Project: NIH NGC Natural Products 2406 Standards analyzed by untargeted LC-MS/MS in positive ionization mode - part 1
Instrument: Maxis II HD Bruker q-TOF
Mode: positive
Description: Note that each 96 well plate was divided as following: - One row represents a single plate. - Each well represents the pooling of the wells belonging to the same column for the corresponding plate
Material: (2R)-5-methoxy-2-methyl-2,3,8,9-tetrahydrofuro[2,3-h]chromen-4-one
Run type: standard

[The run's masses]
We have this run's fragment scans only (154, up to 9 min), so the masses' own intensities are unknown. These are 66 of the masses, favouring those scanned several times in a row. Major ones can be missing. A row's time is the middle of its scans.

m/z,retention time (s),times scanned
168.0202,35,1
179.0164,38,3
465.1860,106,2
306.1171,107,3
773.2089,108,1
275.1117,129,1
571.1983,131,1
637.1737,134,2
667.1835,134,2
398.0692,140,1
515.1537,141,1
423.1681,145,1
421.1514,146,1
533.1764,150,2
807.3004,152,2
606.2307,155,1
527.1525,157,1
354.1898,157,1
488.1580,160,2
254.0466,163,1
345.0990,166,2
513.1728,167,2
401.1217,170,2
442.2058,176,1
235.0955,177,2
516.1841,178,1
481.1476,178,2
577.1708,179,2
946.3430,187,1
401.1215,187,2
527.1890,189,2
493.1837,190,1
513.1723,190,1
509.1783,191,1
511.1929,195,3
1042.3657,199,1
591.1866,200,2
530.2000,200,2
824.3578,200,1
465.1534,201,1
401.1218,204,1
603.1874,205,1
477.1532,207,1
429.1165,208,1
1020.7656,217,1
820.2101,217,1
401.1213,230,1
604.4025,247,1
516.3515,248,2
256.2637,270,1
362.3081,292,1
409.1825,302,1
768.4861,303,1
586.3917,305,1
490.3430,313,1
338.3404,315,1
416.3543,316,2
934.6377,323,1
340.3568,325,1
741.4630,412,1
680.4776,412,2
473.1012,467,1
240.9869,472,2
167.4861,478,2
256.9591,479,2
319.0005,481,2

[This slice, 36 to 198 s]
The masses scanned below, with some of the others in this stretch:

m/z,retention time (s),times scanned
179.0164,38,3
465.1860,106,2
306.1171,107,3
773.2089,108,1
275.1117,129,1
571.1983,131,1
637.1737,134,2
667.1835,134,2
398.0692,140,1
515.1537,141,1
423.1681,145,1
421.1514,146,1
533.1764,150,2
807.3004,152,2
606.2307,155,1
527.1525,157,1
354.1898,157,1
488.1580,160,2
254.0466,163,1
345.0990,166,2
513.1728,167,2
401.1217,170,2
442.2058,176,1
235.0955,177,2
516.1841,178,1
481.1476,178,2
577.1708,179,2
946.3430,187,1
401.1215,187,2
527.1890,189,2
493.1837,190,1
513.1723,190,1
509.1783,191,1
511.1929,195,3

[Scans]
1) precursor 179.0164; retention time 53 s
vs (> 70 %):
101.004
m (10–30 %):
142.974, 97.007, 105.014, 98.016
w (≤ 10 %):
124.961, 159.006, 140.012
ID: Tentative composition C4H12NaO2S2+. A better scan would help confirm this.
Peak assignments: 101.004 = C2H6NaOS+ loss of C2H6OS

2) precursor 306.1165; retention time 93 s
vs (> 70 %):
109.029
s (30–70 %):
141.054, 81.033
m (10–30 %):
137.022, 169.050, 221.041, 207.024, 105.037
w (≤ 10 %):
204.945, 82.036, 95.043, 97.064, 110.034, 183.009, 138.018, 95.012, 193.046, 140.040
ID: C12H20NO8+; most likely C12H16O8 as [M+NH4]+. No structure assigned.
Peak assignments: 169.050 = C8H9O4+ loss of C4H11NO4; 141.054 = C7H9O3+ loss of C5H11NO5; 137.022 = C7H5O3+; 109.029 = C6H5O2+ loss of C6H15NO6; 97.064 = C6H9O+; 95.012 = C5H3O2+; 81.033 = C5H5O+
Candidates for C12H16O8 [M+NH4]+, with the chance of each: C=C(OC1C=C(C(=O)OC)C(O)C(O)C1O)C(=O)OC: 0.10; none of these: 0.90

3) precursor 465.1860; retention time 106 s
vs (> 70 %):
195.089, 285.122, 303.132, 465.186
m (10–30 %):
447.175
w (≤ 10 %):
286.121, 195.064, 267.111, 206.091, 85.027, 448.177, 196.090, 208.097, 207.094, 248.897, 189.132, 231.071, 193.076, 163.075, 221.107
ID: C22H29N2O9+; most likely C22H28N2O9 as [M+H]+. No structure assigned.
Peak assignments: 465.186 = precursor; 447.175 = C22H27N2O8+ loss of H2O; 303.132 = C16H19N2O4+ loss of C6H10O5; 286.121 = C20H16NO+; 285.122 = C16H17N2O3+ loss of C6H12O6; 267.111 = C16H15N2O2+ loss of C6H14O7; 231.071 = C6H15O9+; 221.107 = C15H13N2+; 208.097 = C11H14NO3+; 207.094 = C14H11N2+; 195.064 = C10H11O4+; 193.076 = C13H9N2+; 163.075 = C10H11O2+; 85.027 = C4H5O2+

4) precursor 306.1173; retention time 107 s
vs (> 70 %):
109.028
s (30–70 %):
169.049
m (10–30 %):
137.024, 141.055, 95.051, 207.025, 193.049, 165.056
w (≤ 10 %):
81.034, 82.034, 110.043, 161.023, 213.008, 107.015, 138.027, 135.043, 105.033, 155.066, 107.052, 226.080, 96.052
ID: Tentative composition C12H20NO8+.
Peak assignments: 193.049 = C10H9O4+; 169.049 = C8H9O4+ loss of C4H11NO4; 165.056 = C9H9O3+; 161.023 = C9H5O3+; 141.055 = C7H9O3+ loss of C5H11NO5; 137.024 = C7H5O3+; 135.043 = C8H7O2+; 110.043 = C2H8NO4+ loss of C10H12O4; 109.028 = C6H5O2+ loss of C6H15NO6; 105.033 = C7H5O+; 95.051 = C6H7O+; 81.034 = C5H5O+

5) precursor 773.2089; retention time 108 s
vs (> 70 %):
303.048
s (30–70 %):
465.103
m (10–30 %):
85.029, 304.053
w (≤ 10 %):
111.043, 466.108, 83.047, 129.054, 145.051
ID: [M+H]+ of C33H40O21; a weak lead is CC1OC(OCC2OC(Oc3cc(O)c4c(=O)c(OC5OC(CO)C(O)C(O)C5O)c(-c5ccc(O)c(O)c5)oc4c3)C(O)C(O)C2O)C(O)C(O)C1O or something close to it. Class: Flavonoids.
Peak assignments: 303.048 = C15H11O7+; 145.051 = C6H9O4+; 129.054 = C6H9O3+; 111.043 = C6H7O2+; 85.029 = C4H5O2+

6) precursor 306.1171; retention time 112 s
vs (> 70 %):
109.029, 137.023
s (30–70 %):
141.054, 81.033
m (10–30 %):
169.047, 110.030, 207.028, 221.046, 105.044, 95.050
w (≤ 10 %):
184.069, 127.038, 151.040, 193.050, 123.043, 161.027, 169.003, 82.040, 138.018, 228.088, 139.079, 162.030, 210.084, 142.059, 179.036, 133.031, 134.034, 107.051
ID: Tentative composition C12H20NO8+. A better scan would help confirm this.
Peak assignments: 228.088 = C10H14NO5+ loss of C2H6O3; 221.046 = C11H9O5+; 207.028 = C10H7O5+; 193.050 = C10H9O4+; 179.036 = C9H7O4+; 151.040 = C8H7O3+; 141.054 = C7H9O3+ loss of C5H11NO5; 138.018 = C6H4NO3+; 137.023 = C7H5O3+; 127.038 = C6H7O3+ loss of C6H13NO5; 123.043 = C7H7O2+ loss of C5H13NO6; 109.029 = C6H5O2+ loss of C6H15NO6; 95.050 = C6H7O+; 81.033 = C5H5O+

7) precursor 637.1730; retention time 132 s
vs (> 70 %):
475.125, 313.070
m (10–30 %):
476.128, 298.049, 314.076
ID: [M+H]+ of C29H32O16; a weak lead is Germanasim E, COc1c2c(cc3occ(-c4ccc(OC5OC(COC6OC(CO)C(O)C(O)C6O)C(O)C(O)C5O)cc4)c(=O)c13)OCO2 or something close to it. Class: Isoflavonoids.
Peak assignments: 475.125 = C23H23O11+ loss of C6H10O5; 313.070 = C17H13O6+

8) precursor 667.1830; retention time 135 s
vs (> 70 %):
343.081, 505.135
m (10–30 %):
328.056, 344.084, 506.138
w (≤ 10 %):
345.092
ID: Ion formula C30H35O17+; adduct and structure open.
Peak assignments: 505.135 = C24H25O12+ loss of C6H10O5; 345.092 = C25H13O2+; 343.081 = C18H15O7+

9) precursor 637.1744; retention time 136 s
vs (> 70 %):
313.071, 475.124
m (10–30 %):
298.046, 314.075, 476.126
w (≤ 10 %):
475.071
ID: [M+H]+ of C29H32O16; a weak lead is Germanasim E, COc1c2c(cc3occ(-c4ccc(OC5OC(COC6OC(CO)C(O)C(O)C6O)C(O)C(O)C5O)cc4)c(=O)c13)OCO2 or something close to it. Class: Isoflavonoids.
Peak assignments: 475.124 = C23H23O11+ loss of C6H10O5; 475.071 = C18H19O15+ loss of C11H14O; 313.071 = C17H13O6+

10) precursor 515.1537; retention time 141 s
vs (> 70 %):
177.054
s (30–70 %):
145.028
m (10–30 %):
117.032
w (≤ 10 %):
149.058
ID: Tentative composition C26H27O11+.
Peak assignments: 177.054 = C10H9O3+; 149.058 = C9H9O2+; 145.028 = C9H5O2+
Candidates for C26H28O12 [M+H-H2O]+, with the chance of each: COc1cc(C=CC(=O)OC2C(O)C(O)C(O)C(OC(=O)C=Cc3ccc(O)c(OC)c3)C2O)ccc1O: 0.09; COc1cc(C=CC(=O)OC2C(O)C(O)C(OC(=O)C=Cc3ccc(O)c(OC)c3)C(O)C2O)ccc1O: 0.06; none of these: 0.85

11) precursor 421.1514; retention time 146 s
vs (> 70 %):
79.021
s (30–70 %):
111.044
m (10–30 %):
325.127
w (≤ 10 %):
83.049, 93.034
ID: Tentative composition C22H21N4O5+. A better scan would help confirm this. Some main peaks are unassigned, so the spectrum may be mixed.

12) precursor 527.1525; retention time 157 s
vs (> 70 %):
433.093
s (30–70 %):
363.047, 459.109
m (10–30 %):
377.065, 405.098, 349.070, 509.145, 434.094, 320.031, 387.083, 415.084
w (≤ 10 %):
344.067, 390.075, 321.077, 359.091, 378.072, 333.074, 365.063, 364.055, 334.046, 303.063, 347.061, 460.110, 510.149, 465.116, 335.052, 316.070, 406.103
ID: Tentative composition C25H28NaO11+. Another ion of the same compound would help confirm this.
Peak assignments: 509.145 = C25H26NaO10+ loss of H2O; 387.083 = C23H15O6+; 377.065 = C19H14NaO7+ loss of C6H14O4; 365.063 = C18H14NaO7+ loss of C7H14O4; 363.047 = C18H12NaO7+ loss of C7H16O4; 349.070 = C18H14NaO6+ loss of C7H14O5; 335.052 = C17H12NaO6+ loss of C8H16O5; 333.074 = C18H14NaO5+ loss of C7H14O6; 303.063 = C17H12NaO4+

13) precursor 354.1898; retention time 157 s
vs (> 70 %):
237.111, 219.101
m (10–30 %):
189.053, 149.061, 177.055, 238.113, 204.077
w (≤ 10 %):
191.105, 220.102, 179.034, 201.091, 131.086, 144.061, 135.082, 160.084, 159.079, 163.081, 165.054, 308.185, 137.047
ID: Ion formula C18H28NO6+; adduct and structure open.
Peak assignments: 308.185 = C17H26NO4+ loss of CH2O2; 237.111 = C13H17O4+ loss of C5H11NO2; 219.101 = C13H15O3+ loss of C5H13NO3; 191.105 = C12H15O2+ loss of C6H13NO4; 189.053 = C11H9O3+; 179.034 = C9H7O4+ loss of C9H21NO2; 177.055 = C10H9O3+ loss of C8H19NO3; 165.054 = C9H9O3+ loss of C9H19NO3; 159.079 = C11H11O+ loss of C7H17NO5; 149.061 = C9H9O2+; 135.082 = C9H11O+; 131.086 = C10H11+

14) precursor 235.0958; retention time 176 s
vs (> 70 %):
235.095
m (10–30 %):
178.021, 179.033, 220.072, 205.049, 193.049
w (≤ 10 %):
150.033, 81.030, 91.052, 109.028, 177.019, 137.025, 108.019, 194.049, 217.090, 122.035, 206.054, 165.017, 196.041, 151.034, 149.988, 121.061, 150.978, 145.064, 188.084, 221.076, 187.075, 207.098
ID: Tentative composition C13H15O4+. A better scan would help confirm this.
Peak assignments: 235.095 = precursor; 205.049 = C11H9O4+ loss of C2H6; 193.049 = C10H9O4+ loss of C3H6; 187.075 = C12H11O2+ loss of CH4O2; 179.033 = C9H7O4+ loss of C4H8; 177.019 = C9H5O4+ loss of C4H10; 165.017 = C8H5O4+ loss of C5H10; 145.064 = C10H9O+ loss of C3H6O3; 137.025 = C7H5O3+ loss of C6H10O; 109.028 = C6H5O2+ loss of C7H10O2; 91.052 = C7H7+ loss of C6H8O4

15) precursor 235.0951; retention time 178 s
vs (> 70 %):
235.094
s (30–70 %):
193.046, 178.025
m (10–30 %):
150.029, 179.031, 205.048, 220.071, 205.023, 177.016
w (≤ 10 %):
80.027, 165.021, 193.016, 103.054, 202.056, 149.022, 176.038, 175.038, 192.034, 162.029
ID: Tentative composition C13H15O4+.

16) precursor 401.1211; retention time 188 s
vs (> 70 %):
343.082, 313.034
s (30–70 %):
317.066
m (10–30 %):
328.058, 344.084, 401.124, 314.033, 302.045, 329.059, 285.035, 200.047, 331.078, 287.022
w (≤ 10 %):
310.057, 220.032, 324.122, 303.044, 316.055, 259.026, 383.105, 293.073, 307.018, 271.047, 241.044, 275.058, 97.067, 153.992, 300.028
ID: C21H21O8+; most likely C21H20O8 as [M+H]+. No structure assigned. Class: Benzopyrans.
Peak assignments: 401.124 = precursor; 343.082 = C18H15O7+ loss of C3H6O; 331.078 = C17H15O7+ loss of C4H6O; 317.066 = C16H13O7+ loss of C5H8O; 313.034 = C16H9O7+ loss of C5H12O; 275.058 = C14H11O6+ loss of C7H10O2; 271.047 = C11H11O8+ loss of C10H10; 259.026 = C13H7O6+ loss of C8H14O2; 97.067 = C6H9O+
Candidates for C21H20O8 [M+H]+, with the chance of each: COc1c2c(c(O)c3c(=O)c4c(OC)c(O)ccc4oc13)C1CCCC(C)(O2)O1: 0.27; COc1ccc(O)c2c(=O)c3c(O)c4c(c(OC)c3oc12)OC1(C)CCCC4O1 (in silico): 0.04; none of these: 0.69

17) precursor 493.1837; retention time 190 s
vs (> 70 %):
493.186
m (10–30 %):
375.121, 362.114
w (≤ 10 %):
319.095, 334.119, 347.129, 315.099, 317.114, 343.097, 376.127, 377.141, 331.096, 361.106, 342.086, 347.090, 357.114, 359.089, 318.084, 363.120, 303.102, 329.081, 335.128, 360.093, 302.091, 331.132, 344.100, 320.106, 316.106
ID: Tentative composition C28H29O8+. Another ion of the same compound would help confirm this.
Peak assignments: 493.186 = precursor; 377.141 = C23H21O5+ loss of C5H8O3; 375.121 = C23H19O5+ loss of C5H10O3; 361.106 = C22H17O5+ loss of C6H12O3; 359.089 = C22H15O5+ loss of C6H14O3; 357.114 = C23H17O4+ loss of C5H12O4; 347.129 = C22H19O4+ loss of C6H10O4; 347.090 = C21H15O5+ loss of C7H14O3; 343.097 = C22H15O4+ loss of C6H14O4; 335.128 = C21H19O4+ loss of C7H10O4; 331.132 = C22H19O3+ loss of C6H10O5; 331.096 = C21H15O4+ loss of C7H14O4; 329.081 = C21H13O4+ loss of C7H16O4; 319.095 = C20H15O4+ loss of C8H14O4; 317.114 = C21H17O3+ loss of C7H12O5; 315.099 = C21H15O3+ loss of C7H14O5; 303.102 = C20H15O3+ loss of C8H14O5

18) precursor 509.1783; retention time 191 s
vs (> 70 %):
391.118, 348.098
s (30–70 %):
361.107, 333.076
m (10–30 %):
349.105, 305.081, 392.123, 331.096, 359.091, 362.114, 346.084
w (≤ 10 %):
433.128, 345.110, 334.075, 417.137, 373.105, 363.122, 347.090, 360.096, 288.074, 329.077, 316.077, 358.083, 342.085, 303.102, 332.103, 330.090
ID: [M+H]+ of C28H28O9, probably Chrysomycin A, C=Cc1cc(OC)c2c(c1)c(=O)oc1c2cc(OC)c2c(O)ccc(C3OC(C)C(O)C(C)(O)C3O)c21. Class: Naphthopyrans.
Peak assignments: 433.128 = C25H21O7+ loss of C3H8O2; 417.137 = C25H21O6+ loss of C3H8O3; 391.118 = C23H19O6+ loss of C5H10O3; 373.105 = C23H17O5+ loss of C5H12O4; 363.122 = C22H19O5+ loss of C6H10O4; 361.107 = C22H17O5+ loss of C6H12O4; 359.091 = C22H15O5+ loss of C6H14O4; 349.105 = C21H17O5+ loss of C7H12O4; 347.090 = C21H15O5+ loss of C7H14O4; 345.110 = C22H17O4+ loss of C6H12O5; 333.076 = C20H13O5+ loss of C8H16O4; 331.096 = C21H15O4+ loss of C7H14O5; 305.081 = C19H13O4+; 303.102 = C20H15O3+
Candidates for C28H28O9 [M+H]+, with the chance of each: Chrysomycin A, C=Cc1cc(OC)c2c(c1)c(=O)oc1c2cc(OC)c2c(O)ccc(C3OC(C)C(O)C(C)(O)C3O)c21: 0.79; C=Cc1cc(OC)c2c(c1)c(=O)oc1c2cc(OC)c2c(O)ccc(C3OC(O)C(C)C(C)(O)C3O)c21: 0.04; none of these: 0.17

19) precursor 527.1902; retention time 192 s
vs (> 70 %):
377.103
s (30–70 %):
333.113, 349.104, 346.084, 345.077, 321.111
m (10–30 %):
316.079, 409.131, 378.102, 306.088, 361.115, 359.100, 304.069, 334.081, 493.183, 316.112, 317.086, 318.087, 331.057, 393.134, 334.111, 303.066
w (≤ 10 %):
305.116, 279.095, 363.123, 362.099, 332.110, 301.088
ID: Tentative composition C28H31O10+. Another ion of the same compound would help confirm this.
Peak assignments: 409.131 = C23H21O7+ loss of C5H10O3; 393.134 = C23H21O6+ loss of C5H10O4; 377.103 = C22H17O6+ loss of C6H14O4; 363.123 = C22H19O5+ loss of C6H12O5; 361.115 = C15H21O10+ loss of C13H10; 359.100 = C15H19O10+ loss of C13H12; 349.104 = C21H17O5+ loss of C7H14O5; 333.113 = C21H17O4+ loss of C7H14O6; 321.111 = C20H17O4+; 317.086 = C13H17O9+; 305.116 = C20H17O3+; 303.066 = C19H11O4+; 301.088 = C20H13O3+

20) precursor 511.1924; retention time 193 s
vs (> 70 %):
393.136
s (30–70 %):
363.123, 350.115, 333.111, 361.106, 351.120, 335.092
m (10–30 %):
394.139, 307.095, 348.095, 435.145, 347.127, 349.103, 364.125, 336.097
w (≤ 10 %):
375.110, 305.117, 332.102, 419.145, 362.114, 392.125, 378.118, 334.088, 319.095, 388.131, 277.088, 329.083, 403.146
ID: C28H31O9+; most likely C28H30O9 as [M+H]+. No structure assigned. Class: Naphthopyrans.
Peak assignments: 435.145 = C25H23O7+ loss of C3H8O2; 419.145 = C25H23O6+ loss of C3H8O3; 393.136 = C23H21O6+ loss of C5H10O3; 375.110 = C19H19O8+ loss of C9H12O; 363.123 = C22H19O5+ loss of C6H12O4; 361.106 = C22H17O5+ loss of C6H14O4; 351.120 = C21H19O5+ loss of C7H12O4; 349.103 = C21H17O5+ loss of C7H14O4; 347.127 = C22H19O4+ loss of C6H12O5; 335.092 = C20H15O5+ loss of C8H16O4; 333.111 = C21H17O4+ loss of C7H14O5; 329.083 = C14H17O9+ loss of C14H14; 319.095 = C20H15O4+ loss of C8H16O5; 307.095 = C19H15O4+; 305.117 = C20H17O3+; 277.088 = C18H13O3+
Candidates for C28H30O9 [M+H]+, with the chance of each: CCc1cc(OC)c2c(c1)c(=O)oc1c2cc(OC)c2c(O)ccc(C3OC(C)C(O)C(C)(O)C3O)c21: 0.31; COc1cc2c(oc(=O)c3cc(C(C)C)cc(OC)c32)c2c(C3OC(C(C)O)C(O)C3O)ccc(O)c12: 0.03; none of these: 0.66

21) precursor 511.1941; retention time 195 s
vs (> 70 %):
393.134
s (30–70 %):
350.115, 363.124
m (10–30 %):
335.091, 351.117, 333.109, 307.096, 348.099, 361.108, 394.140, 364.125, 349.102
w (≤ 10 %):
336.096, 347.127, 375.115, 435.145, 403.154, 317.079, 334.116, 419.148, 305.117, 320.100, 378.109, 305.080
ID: C28H31O9+; most likely C28H30O9 as [M+H]+. No structure assigned. Class: Naphthopyrans.
Peak assignments: 435.145 = C25H23O7+ loss of C3H8O2; 419.148 = C25H23O6+ loss of C3H8O3; 403.154 = C25H23O5+ loss of C3H8O4; 393.134 = C23H21O6+ loss of C5H10O3; 363.124 = C22H19O5+ loss of C6H12O4; 361.108 = C22H17O5+ loss of C6H14O4; 347.127 = C22H19O4+ loss of C6H12O5; 335.091 = C20H15O5+ loss of C8H16O4; 333.109 = C21H17O4+ loss of C7H14O5; 317.079 = C20H13O4+ loss of C8H18O5; 307.096 = C19H15O4+; 305.117 = C20H17O3+; 305.080 = C19H13O4+
Candidates for C28H30O9 [M+H]+, with the chance of each: CCc1cc(OC)c2c(c1)c(=O)oc1c2cc(OC)c2c(O)ccc(C3OC(C)C(O)C(C)(O)C3O)c21: 0.31; COc1cc2c(oc(=O)c3cc(C(C)C)cc(OC)c32)c2c(C3OC(C(C)O)C(O)C3O)ccc(O)c12: 0.03; none of these: 0.66

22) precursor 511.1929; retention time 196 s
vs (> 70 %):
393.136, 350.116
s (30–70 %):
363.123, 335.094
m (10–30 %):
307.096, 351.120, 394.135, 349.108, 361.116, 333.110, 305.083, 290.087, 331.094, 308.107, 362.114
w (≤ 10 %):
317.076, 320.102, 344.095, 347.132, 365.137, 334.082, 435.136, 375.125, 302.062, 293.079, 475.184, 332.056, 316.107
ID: Tentative composition C28H31O9+. Class: Naphthopyrans.
Peak assignments: 393.136 = C23H21O6+ loss of C5H10O3; 375.125 = C23H19O5+ loss of C5H12O4; 365.137 = C22H21O5+ loss of C6H10O4; 363.123 = C22H19O5+ loss of C6H12O4; 349.108 = C21H17O5+ loss of C7H14O4; 335.094 = C20H15O5+ loss of C8H16O4; 333.110 = C21H17O4+ loss of C7H14O5; 331.094 = C21H15O4+ loss of C7H16O5; 307.096 = C19H15O4+; 293.079 = C18H13O4+
Candidates for C28H30O9 [M+H]+, with the chance of each: CCc1cc(OC)c2c(c1)c(=O)oc1c2cc(OC)c2c(O)ccc(C3OC(C)C(O)C(C)(O)C3O)c21: 0.40; none of these: 0.60

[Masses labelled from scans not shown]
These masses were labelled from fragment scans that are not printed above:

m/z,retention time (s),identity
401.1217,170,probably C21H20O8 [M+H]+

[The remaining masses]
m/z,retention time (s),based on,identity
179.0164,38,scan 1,tentatively C4H12NaO2S2+
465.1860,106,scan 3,probably C22H28N2O9 [M+H]+
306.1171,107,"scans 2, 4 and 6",probably C12H16O8 [M+NH4]+
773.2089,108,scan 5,"tentatively CC1OC(OCC2OC(Oc3cc(O)c4c(=O)c(OC5OC(CO)C(O)C(O)C5O)c(-c5ccc(O)c(O)c5)oc4c3)C(O)C(O)C2O)C(O)C(O)C1O or an isomer, C33H40O21 [M+H]+"
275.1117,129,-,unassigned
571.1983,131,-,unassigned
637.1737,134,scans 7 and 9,"tentatively Germanasim E or an isomer, C29H32O16 [M+H]+"
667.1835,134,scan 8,C30H35O17+
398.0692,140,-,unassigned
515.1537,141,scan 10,tentatively C26H27O11+
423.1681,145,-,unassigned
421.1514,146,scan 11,tentatively C22H21N4O5+ (the spectrum may be mixed)
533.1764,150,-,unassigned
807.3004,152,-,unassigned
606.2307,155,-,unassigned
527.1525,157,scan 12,tentatively C25H28NaO11+
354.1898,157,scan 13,C18H28NO6+
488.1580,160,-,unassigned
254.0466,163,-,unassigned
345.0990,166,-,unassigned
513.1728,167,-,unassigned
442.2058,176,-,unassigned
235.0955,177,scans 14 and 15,tentatively C13H15O4+
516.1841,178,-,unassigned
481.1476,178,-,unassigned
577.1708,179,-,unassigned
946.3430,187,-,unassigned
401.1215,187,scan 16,probably C21H20O8 [M+H]+
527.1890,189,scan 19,tentatively C28H31O10+
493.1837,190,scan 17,tentatively C28H29O8+
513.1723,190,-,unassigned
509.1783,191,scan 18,"likely Chrysomycin A, C28H28O9 [M+H]+"
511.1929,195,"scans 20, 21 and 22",probably C28H30O9 [M+H]+